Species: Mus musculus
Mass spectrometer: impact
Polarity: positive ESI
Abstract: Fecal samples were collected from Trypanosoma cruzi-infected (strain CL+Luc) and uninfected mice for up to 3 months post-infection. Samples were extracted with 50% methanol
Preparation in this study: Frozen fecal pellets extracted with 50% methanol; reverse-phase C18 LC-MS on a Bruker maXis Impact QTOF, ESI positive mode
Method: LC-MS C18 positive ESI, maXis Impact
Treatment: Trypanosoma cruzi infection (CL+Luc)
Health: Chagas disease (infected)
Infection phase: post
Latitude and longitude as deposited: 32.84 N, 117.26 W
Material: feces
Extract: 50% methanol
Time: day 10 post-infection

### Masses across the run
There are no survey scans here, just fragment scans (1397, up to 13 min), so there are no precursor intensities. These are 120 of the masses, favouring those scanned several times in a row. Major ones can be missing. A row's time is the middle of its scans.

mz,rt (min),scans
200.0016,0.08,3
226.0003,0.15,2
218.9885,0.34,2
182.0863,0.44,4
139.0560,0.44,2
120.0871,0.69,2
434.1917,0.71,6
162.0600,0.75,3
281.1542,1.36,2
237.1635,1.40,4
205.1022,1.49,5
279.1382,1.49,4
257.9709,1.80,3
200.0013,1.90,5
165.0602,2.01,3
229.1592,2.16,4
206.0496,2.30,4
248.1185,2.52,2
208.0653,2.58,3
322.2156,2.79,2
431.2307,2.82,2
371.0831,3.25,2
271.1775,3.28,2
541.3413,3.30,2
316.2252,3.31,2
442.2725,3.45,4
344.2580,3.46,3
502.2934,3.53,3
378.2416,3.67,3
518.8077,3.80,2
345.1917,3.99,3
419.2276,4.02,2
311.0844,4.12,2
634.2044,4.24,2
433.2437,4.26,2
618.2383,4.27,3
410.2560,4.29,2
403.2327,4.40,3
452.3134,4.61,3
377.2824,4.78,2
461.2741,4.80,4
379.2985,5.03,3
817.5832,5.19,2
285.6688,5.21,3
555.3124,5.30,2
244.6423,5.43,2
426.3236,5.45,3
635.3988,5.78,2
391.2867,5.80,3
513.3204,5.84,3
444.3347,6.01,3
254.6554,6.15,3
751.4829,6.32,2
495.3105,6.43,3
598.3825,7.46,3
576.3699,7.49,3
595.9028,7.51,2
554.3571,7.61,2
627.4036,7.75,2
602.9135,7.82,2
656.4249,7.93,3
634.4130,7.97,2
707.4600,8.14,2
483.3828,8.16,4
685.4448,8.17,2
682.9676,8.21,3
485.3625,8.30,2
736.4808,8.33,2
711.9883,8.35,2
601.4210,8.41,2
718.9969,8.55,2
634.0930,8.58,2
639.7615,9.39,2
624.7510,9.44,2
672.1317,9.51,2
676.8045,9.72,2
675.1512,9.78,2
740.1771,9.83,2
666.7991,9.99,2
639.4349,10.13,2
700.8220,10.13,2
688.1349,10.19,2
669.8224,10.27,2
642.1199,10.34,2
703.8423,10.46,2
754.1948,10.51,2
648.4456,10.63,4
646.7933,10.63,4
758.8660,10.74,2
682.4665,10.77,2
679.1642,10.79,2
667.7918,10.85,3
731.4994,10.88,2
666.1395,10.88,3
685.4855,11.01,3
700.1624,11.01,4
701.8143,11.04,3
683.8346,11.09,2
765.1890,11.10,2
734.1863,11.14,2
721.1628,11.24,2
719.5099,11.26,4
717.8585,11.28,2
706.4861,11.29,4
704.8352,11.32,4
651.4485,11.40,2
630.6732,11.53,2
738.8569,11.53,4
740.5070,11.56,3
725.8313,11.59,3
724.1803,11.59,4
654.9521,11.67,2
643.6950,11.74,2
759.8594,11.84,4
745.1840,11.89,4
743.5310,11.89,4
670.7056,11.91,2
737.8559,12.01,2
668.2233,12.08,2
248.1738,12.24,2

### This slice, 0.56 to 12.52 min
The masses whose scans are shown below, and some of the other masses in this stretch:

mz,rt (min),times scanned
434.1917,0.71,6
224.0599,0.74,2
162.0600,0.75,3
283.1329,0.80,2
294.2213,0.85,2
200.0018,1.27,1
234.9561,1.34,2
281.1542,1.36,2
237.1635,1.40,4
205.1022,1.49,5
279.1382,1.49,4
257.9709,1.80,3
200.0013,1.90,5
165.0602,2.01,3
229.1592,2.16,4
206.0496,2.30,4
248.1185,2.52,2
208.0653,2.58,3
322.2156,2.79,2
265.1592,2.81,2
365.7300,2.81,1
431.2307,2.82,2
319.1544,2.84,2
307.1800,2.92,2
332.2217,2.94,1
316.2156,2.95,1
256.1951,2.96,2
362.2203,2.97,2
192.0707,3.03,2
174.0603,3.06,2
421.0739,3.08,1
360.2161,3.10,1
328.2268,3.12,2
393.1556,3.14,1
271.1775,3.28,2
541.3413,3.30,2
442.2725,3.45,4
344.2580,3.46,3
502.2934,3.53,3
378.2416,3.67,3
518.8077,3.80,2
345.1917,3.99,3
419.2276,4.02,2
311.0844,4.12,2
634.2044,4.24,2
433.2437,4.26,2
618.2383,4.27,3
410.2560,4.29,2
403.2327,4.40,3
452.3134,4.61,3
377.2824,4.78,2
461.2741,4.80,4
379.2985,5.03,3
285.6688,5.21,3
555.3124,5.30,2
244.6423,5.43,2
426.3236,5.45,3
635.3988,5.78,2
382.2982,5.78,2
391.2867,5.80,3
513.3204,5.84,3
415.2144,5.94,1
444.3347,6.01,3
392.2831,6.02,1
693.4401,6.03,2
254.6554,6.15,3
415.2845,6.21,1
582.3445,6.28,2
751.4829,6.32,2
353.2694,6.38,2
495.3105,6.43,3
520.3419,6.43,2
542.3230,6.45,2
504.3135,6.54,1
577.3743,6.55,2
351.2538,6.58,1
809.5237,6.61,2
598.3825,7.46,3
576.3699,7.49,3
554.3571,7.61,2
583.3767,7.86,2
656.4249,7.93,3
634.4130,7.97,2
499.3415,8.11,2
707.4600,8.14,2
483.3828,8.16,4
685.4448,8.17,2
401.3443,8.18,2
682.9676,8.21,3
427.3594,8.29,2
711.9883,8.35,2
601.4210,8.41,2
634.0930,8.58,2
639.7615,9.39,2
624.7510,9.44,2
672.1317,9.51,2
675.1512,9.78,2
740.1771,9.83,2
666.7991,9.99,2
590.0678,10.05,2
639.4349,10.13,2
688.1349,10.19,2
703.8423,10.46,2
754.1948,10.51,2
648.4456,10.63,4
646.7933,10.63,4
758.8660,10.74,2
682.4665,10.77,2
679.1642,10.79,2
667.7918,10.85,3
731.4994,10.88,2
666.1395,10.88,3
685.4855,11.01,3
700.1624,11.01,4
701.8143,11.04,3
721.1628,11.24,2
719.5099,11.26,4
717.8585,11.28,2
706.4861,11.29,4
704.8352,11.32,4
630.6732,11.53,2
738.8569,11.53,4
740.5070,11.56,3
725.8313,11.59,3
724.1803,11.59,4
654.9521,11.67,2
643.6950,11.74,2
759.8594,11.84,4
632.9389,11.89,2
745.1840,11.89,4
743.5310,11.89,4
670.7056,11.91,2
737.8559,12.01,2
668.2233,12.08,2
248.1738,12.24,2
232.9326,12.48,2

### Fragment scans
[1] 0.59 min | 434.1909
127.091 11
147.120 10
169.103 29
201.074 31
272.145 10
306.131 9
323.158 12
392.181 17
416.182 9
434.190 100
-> Likely formula C17H31N5O4S2 ([M+H]+, ion C17H32N5O4S2+). A better scan would help confirm this.
Annotated peaks:
434.190 = precursor
416.182 = C17H30N5O3S2+ loss of H2O
392.181 = C15H30N5O3S2+ loss of C2H2O
272.145 = C12H22N3O2S+ loss of C5H10N2O2S
201.074 = C13H13S+
169.103 = C13H13+
147.120 = C8H19S+

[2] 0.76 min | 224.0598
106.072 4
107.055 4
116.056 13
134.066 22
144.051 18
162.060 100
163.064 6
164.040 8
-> Tentative composition C7H14NO5S+. This ion alone may not settle the call.
Annotated peaks:
164.040 = C5H10NO3S+ loss of C2H4O2
162.060 = C6H12NO2S+ loss of CH2O3
134.066 = C5H12NOS+ loss of C2H2O4

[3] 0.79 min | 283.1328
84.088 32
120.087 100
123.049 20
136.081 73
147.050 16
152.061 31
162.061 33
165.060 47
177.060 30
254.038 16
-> Tentative composition C13H19N2O5+. A better scan would help confirm this. Much of the strong signal is not assigned to this ion.

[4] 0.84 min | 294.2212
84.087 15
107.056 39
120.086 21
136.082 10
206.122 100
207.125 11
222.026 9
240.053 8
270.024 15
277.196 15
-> Tentative composition C16H28N3O2+. A better scan would help confirm this. Much of the strong signal is not assigned to this ion.

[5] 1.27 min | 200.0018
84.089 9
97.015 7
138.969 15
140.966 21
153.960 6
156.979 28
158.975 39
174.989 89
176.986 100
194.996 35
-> Likely inorganic or metal-containing ion.

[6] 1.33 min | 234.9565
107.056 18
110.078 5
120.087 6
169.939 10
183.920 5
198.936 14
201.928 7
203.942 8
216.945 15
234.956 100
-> Likely inorganic or metal-containing ion.

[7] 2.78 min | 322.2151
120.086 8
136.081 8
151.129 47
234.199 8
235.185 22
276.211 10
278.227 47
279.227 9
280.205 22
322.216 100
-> Mass differences fit C2H2O to 280.205, CO2 to 278.227, CH2O2 to 276.211.

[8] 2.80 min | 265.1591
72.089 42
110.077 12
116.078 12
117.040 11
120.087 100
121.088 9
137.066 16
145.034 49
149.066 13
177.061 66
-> Likely formula C14H20N2O3 ([M+H]+, ion C14H21N2O3+). Much of the strong signal is not assigned to this ion.

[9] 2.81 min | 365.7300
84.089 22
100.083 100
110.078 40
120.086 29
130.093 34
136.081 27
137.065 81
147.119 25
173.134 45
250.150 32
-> Low-mass fragments fit 147.119 C11H15+.

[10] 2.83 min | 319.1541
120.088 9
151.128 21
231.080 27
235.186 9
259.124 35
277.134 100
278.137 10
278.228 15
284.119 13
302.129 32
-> Tentative composition C14H19N6O3+. A better scan would help confirm this. Much of the strong signal is not assigned to this ion.

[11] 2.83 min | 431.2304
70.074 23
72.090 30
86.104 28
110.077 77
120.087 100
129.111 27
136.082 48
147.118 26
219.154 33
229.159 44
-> Low-mass fragments fit 147.118 C11H15+.

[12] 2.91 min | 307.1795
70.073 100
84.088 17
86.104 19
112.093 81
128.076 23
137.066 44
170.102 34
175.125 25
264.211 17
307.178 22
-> No annotation.

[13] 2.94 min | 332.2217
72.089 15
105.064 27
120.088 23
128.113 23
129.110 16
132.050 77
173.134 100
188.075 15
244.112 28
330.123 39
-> Tentative composition C15H30N3O5+. A better scan would help confirm this. Much of the strong signal is not assigned to this ion.

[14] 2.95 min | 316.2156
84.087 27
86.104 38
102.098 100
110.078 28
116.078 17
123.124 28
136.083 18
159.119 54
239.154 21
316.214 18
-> Tentative composition C16H30NO5+. A better scan would help confirm this. Much of the strong signal is not assigned to this ion.

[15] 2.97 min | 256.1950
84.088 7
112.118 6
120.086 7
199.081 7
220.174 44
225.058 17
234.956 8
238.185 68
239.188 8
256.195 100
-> Mass differences fit H2O to 238.185, 2 H2O to 220.174.

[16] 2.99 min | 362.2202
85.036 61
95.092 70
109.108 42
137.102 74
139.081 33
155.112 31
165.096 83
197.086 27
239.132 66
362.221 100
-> Tentative composition C17H32NO7+. Much of the strong signal is not assigned to this ion.

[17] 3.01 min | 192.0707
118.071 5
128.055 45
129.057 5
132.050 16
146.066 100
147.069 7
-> Mass differences fit CH2O2 to 146.066, C2H4O2 to 132.050, CH2O2 + H2O to 128.055.

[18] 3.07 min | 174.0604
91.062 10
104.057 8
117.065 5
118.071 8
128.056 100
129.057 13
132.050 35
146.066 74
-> Tentative composition C7H12NO2S+. This ion alone may not settle the call.

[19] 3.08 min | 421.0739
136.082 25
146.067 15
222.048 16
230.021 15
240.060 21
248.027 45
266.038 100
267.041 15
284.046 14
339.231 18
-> No confident match or formula.

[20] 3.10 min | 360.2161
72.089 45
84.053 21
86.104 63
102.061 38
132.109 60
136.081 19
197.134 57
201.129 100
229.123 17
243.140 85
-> Likely formula C16H29N3O6 ([M+H]+, ion C16H30N3O6+).

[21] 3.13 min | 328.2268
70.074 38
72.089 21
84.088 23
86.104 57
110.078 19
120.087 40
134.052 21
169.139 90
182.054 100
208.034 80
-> Tentative composition C16H30N3O4+. A better scan would help confirm this. Much of the strong signal is not assigned to this ion.

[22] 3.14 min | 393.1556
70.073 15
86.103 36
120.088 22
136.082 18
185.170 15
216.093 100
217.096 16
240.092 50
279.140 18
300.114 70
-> Tentative composition C16H21N6O6+. A better scan would help confirm this.

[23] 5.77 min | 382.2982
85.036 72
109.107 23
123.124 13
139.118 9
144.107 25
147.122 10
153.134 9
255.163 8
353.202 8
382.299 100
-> Tentative composition C22H40NO4+. A better scan would help confirm this.

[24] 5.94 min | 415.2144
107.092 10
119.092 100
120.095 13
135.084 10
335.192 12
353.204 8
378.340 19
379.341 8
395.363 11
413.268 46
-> Tentative composition C24H31O6+. A better scan would help confirm this. Much of the strong signal is not assigned to this ion.

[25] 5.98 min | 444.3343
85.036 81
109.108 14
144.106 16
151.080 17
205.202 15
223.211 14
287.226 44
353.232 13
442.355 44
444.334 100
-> Tentative composition C24H46NO6+.

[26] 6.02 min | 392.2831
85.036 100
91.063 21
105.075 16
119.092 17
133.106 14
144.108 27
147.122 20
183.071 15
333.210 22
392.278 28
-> Tentative composition C23H38NO4+. A better scan would help confirm this. Much of the strong signal is not assigned to this ion.

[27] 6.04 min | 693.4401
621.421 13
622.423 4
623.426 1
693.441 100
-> Likely formula C33H66O13 ([M+Na]+, ion C33H66NaO13+). This ion alone may not settle the call.

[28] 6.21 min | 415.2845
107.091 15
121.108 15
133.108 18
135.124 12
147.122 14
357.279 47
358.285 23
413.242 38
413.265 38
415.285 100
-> Ion formula C24H40NaO4+; adduct and structure open. A better scan would help confirm this.

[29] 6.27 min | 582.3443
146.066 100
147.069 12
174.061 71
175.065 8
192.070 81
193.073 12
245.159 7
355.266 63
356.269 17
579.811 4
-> Ion formula C34H48NO7+; adduct and structure open. A better scan would help confirm this.

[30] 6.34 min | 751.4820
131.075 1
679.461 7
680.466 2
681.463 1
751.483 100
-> Tentative composition C36H72NaO14+. This ion alone may not settle the call.

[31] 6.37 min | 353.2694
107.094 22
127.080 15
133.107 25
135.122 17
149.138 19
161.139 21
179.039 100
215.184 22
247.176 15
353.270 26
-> Tentative composition C21H37O4+. A better scan would help confirm this. Much of the strong signal is not assigned to this ion.

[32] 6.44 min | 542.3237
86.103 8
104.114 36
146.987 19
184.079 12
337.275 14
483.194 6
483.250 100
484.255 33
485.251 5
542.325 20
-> Tentative composition C26H50NNaO7P+. Likely class: Glycerophospholipids.
Annotated peaks:
542.325 = precursor
483.250 = C23H41NaO7P+ loss of C3H9N

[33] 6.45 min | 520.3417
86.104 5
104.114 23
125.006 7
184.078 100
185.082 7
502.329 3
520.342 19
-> Likely formula C26H50NO7P ([M+H]+, ion C26H51NO7P+). Likely class: Glycerophospholipids.
Annotated peaks:
520.342 = precursor
184.078 = C12H10NO+

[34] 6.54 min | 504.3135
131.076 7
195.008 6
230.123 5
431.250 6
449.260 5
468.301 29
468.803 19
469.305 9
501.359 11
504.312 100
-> Tentative composition C25H47NO7P+. Possibly formed in the source.

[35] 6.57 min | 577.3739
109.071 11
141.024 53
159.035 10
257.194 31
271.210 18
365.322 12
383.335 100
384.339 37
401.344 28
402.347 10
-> Likely formula C33H52O8 ([M+H]+, ion C33H53O8+). Likely class: Steroids and steroid derivatives.
Annotated peaks:
401.344 = C27H45O2+ loss of C6H8O6
383.335 = C27H43O+ loss of C6H10O7
365.322 = C27H41+

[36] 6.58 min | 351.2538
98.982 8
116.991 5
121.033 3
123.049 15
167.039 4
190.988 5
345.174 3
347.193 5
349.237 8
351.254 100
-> Ion formula C19H36NaO4+; adduct and structure open. This ion alone may not settle the call.

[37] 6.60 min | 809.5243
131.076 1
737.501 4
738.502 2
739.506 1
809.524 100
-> Tentative composition C39H78NaO15+. This ion alone may not settle the call.
Annotated peaks:
809.524 = precursor
737.501 = C36H74NaO13+ loss of C3H4O2

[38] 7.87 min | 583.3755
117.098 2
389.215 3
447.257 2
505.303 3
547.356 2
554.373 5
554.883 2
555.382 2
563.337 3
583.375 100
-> Mass differences fit CO to 555.382, 2 H2O to 547.356.

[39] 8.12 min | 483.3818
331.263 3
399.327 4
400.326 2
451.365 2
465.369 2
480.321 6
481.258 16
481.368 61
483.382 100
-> Tentative composition C30H52NaO3+. A better scan would help confirm this.

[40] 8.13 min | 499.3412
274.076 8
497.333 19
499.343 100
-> Tentative composition C29H48NaO5+. A better scan would help confirm this.

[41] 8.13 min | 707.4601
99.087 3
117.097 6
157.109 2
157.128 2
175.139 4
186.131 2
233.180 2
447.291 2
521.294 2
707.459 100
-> Tentative composition C34H68NaO13+. A better scan would help confirm this.

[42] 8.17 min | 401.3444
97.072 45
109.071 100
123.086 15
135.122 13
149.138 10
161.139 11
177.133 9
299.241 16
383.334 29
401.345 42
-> Likely formula C27H44O2 ([M+H]+, ion C27H45O2+). Much of the strong signal is not assigned to this ion.

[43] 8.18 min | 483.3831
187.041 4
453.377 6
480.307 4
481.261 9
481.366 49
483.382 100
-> Tentative composition C30H52NaO3+. A better scan would help confirm this.

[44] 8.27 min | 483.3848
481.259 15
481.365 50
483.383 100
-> Tentative composition C30H52NaO3+. A better scan would help confirm this.

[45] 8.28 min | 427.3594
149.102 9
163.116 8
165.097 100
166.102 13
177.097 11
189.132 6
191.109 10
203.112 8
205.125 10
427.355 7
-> Tentative composition C29H47O2+. A better scan would help confirm this. Much of the strong signal is not assigned to this ion.

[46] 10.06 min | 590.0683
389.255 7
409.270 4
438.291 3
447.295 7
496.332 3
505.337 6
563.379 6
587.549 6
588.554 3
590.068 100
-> Likely inorganic or metal-containing ion. A better scan would help confirm this.

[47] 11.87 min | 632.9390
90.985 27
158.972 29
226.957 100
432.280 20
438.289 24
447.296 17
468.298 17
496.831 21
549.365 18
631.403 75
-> Likely inorganic or metal-containing ion. A better scan would help confirm this.

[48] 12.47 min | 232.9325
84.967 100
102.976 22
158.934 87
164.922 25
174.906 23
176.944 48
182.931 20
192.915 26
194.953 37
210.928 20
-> Likely inorganic or metal-containing ion.

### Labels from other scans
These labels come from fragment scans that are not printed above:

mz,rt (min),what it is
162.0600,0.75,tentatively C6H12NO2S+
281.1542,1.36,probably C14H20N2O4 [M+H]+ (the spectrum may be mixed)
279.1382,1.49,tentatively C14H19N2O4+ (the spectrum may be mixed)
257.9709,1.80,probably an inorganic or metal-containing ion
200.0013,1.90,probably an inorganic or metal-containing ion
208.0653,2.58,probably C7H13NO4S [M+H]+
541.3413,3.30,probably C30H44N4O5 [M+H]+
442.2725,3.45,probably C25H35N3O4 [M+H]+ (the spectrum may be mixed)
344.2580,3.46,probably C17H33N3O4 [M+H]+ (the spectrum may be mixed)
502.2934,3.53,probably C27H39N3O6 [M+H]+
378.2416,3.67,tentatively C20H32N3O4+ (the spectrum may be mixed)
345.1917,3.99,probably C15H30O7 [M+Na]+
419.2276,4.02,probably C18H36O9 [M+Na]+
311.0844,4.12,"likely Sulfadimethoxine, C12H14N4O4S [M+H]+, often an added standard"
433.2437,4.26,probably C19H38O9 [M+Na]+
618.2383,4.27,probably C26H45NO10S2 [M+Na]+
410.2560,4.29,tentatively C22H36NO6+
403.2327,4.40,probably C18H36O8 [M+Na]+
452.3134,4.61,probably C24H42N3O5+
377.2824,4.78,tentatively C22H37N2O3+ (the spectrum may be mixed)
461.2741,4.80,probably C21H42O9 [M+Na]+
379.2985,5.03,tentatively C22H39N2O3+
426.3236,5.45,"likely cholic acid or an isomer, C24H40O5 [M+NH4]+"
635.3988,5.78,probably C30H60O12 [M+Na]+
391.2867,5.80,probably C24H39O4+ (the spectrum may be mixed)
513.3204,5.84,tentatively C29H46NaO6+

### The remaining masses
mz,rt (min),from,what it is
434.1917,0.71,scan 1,probably C17H31N5O4S2 [M+H]+
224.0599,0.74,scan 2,tentatively C7H14NO5S+
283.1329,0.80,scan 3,tentatively C13H19N2O5+ (the spectrum may be mixed)
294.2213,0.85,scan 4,tentatively C16H28N3O2+ (the spectrum may be mixed)
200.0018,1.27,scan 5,probably an inorganic or metal-containing ion
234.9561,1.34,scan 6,probably an inorganic or metal-containing ion
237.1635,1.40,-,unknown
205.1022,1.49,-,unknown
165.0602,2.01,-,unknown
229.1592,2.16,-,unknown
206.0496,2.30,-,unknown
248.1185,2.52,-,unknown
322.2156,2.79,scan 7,unknown
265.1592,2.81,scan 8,probably C14H20N2O3 [M+H]+ (the spectrum may be mixed)
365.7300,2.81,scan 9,unknown
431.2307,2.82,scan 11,unknown
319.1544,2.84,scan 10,tentatively C14H19N6O3+ (the spectrum may be mixed)
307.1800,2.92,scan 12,unknown
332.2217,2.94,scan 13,tentatively C15H30N3O5+ (the spectrum may be mixed)
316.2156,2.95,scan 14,tentatively C16H30NO5+ (the spectrum may be mixed)
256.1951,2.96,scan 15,unknown
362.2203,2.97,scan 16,tentatively C17H32NO7+ (the spectrum may be mixed)
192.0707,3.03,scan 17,unknown
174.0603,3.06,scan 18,tentatively C7H12NO2S+
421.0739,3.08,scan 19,unknown
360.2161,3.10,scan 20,probably C16H29N3O6 [M+H]+
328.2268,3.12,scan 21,tentatively C16H30N3O4+ (the spectrum may be mixed)
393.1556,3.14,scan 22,tentatively C16H21N6O6+
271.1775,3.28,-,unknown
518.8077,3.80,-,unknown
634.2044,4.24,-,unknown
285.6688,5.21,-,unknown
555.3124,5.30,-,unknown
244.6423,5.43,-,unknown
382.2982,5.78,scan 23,tentatively C22H40NO4+
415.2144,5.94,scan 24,tentatively C24H31O6+ (the spectrum may be mixed)
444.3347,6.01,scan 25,tentatively C24H46NO6+
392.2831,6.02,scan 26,tentatively C23H38NO4+ (the spectrum may be mixed)
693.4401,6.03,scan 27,probably C33H66O13 [M+Na]+
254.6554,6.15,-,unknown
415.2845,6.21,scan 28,probably C24H40NaO4+
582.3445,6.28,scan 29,probably C34H48NO7+
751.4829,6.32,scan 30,tentatively C36H72NaO14+
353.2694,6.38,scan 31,tentatively C21H37O4+ (the spectrum may be mixed)
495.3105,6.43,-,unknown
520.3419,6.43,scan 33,probably C26H50NO7P [M+H]+
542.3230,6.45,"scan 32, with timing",probably [M+Na]+ of the molecule that gives 520.3419 (C26H50NO7P)
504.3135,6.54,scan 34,tentatively C25H47NO7P+
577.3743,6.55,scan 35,probably C33H52O8 [M+H]+
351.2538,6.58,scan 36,probably C19H36NaO4+
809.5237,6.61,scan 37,tentatively C39H78NaO15+
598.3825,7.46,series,"likely an ethoxylated polymer, one of a series 44.026 Da apart in neutral mass"
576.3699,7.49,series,"likely an ethoxylated polymer, one of a series 44.026 Da apart in neutral mass"
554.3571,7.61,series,"likely an ethoxylated polymer, one of a series 44.026 Da apart in neutral mass"
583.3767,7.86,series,"likely an ethoxylated polymer, one of a series 44.026 Da apart in neutral mass"
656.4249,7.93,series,"likely an ethoxylated polymer, one of a series 44.026 Da apart in neutral mass"
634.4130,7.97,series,"likely an ethoxylated polymer, one of a series 44.026 Da apart in neutral mass"
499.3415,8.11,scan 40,tentatively C29H48NaO5+
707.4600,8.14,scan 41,tentatively C34H68NaO13+
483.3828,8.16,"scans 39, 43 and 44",tentatively C30H52NaO3+
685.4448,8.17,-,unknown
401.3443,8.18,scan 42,probably C27H44O2 [M+H]+ (the spectrum may be mixed)
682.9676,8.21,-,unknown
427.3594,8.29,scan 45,tentatively C29H47O2+ (the spectrum may be mixed)
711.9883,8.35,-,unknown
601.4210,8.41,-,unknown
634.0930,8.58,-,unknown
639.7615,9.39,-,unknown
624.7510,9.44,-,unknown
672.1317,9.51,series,"likely an ethoxylated polymer, one of a series 44.026 Da apart in neutral mass"
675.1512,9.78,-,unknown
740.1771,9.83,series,"likely an ethoxylated polymer, one of a series 44.026 Da apart in neutral mass"
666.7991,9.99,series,"likely an ethoxylated polymer, one of a series 44.026 Da apart in neutral mass"
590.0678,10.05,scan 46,probably an inorganic or metal-containing ion
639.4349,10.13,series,"likely an ethoxylated polymer, one of a series 44.026 Da apart in neutral mass"
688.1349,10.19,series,"likely an ethoxylated polymer, one of a series 44.026 Da apart in neutral mass"
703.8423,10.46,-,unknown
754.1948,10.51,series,"likely an ethoxylated polymer, one of a series 44.026 Da apart in neutral mass"
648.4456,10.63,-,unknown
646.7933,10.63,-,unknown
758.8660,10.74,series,"likely an ethoxylated polymer, one of a series 44.026 Da apart in neutral mass"
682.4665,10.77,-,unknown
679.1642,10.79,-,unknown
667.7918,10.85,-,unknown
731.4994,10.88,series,"likely an ethoxylated polymer, one of a series 44.026 Da apart in neutral mass"
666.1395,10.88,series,"likely an ethoxylated polymer, one of a series 44.026 Da apart in neutral mass"
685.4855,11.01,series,"likely an ethoxylated polymer, one of a series 44.026 Da apart in neutral mass"
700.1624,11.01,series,"likely an ethoxylated polymer, one of a series 44.026 Da apart in neutral mass"
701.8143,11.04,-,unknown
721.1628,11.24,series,"likely an ethoxylated polymer, one of a series 44.026 Da apart in neutral mass"
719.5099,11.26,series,"likely an ethoxylated polymer, one of a series 44.026 Da apart in neutral mass"
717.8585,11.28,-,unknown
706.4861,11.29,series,"likely an ethoxylated polymer, one of a series 44.026 Da apart in neutral mass"
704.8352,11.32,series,"likely an ethoxylated polymer, one of a series 44.026 Da apart in neutral mass"
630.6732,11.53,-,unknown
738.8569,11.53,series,"likely an ethoxylated polymer, one of a series 44.026 Da apart in neutral mass"
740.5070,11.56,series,"likely an ethoxylated polymer, one of a series 44.026 Da apart in neutral mass"
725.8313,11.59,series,"likely an ethoxylated polymer, one of a series 44.026 Da apart in neutral mass"
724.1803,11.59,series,"likely an ethoxylated polymer, one of a series 44.026 Da apart in neutral mass"
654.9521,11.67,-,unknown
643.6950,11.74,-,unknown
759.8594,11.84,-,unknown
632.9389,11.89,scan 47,probably an inorganic or metal-containing ion
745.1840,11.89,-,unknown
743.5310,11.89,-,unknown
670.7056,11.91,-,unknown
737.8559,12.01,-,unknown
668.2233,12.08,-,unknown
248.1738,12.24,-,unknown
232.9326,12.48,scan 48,probably an inorganic or metal-containing ion

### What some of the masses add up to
- At 6.43 min, 2 masses probably come from one molecule, C26H50NO7P: 520.3419 [M+H]+ and 542.3230 [M+Na]+.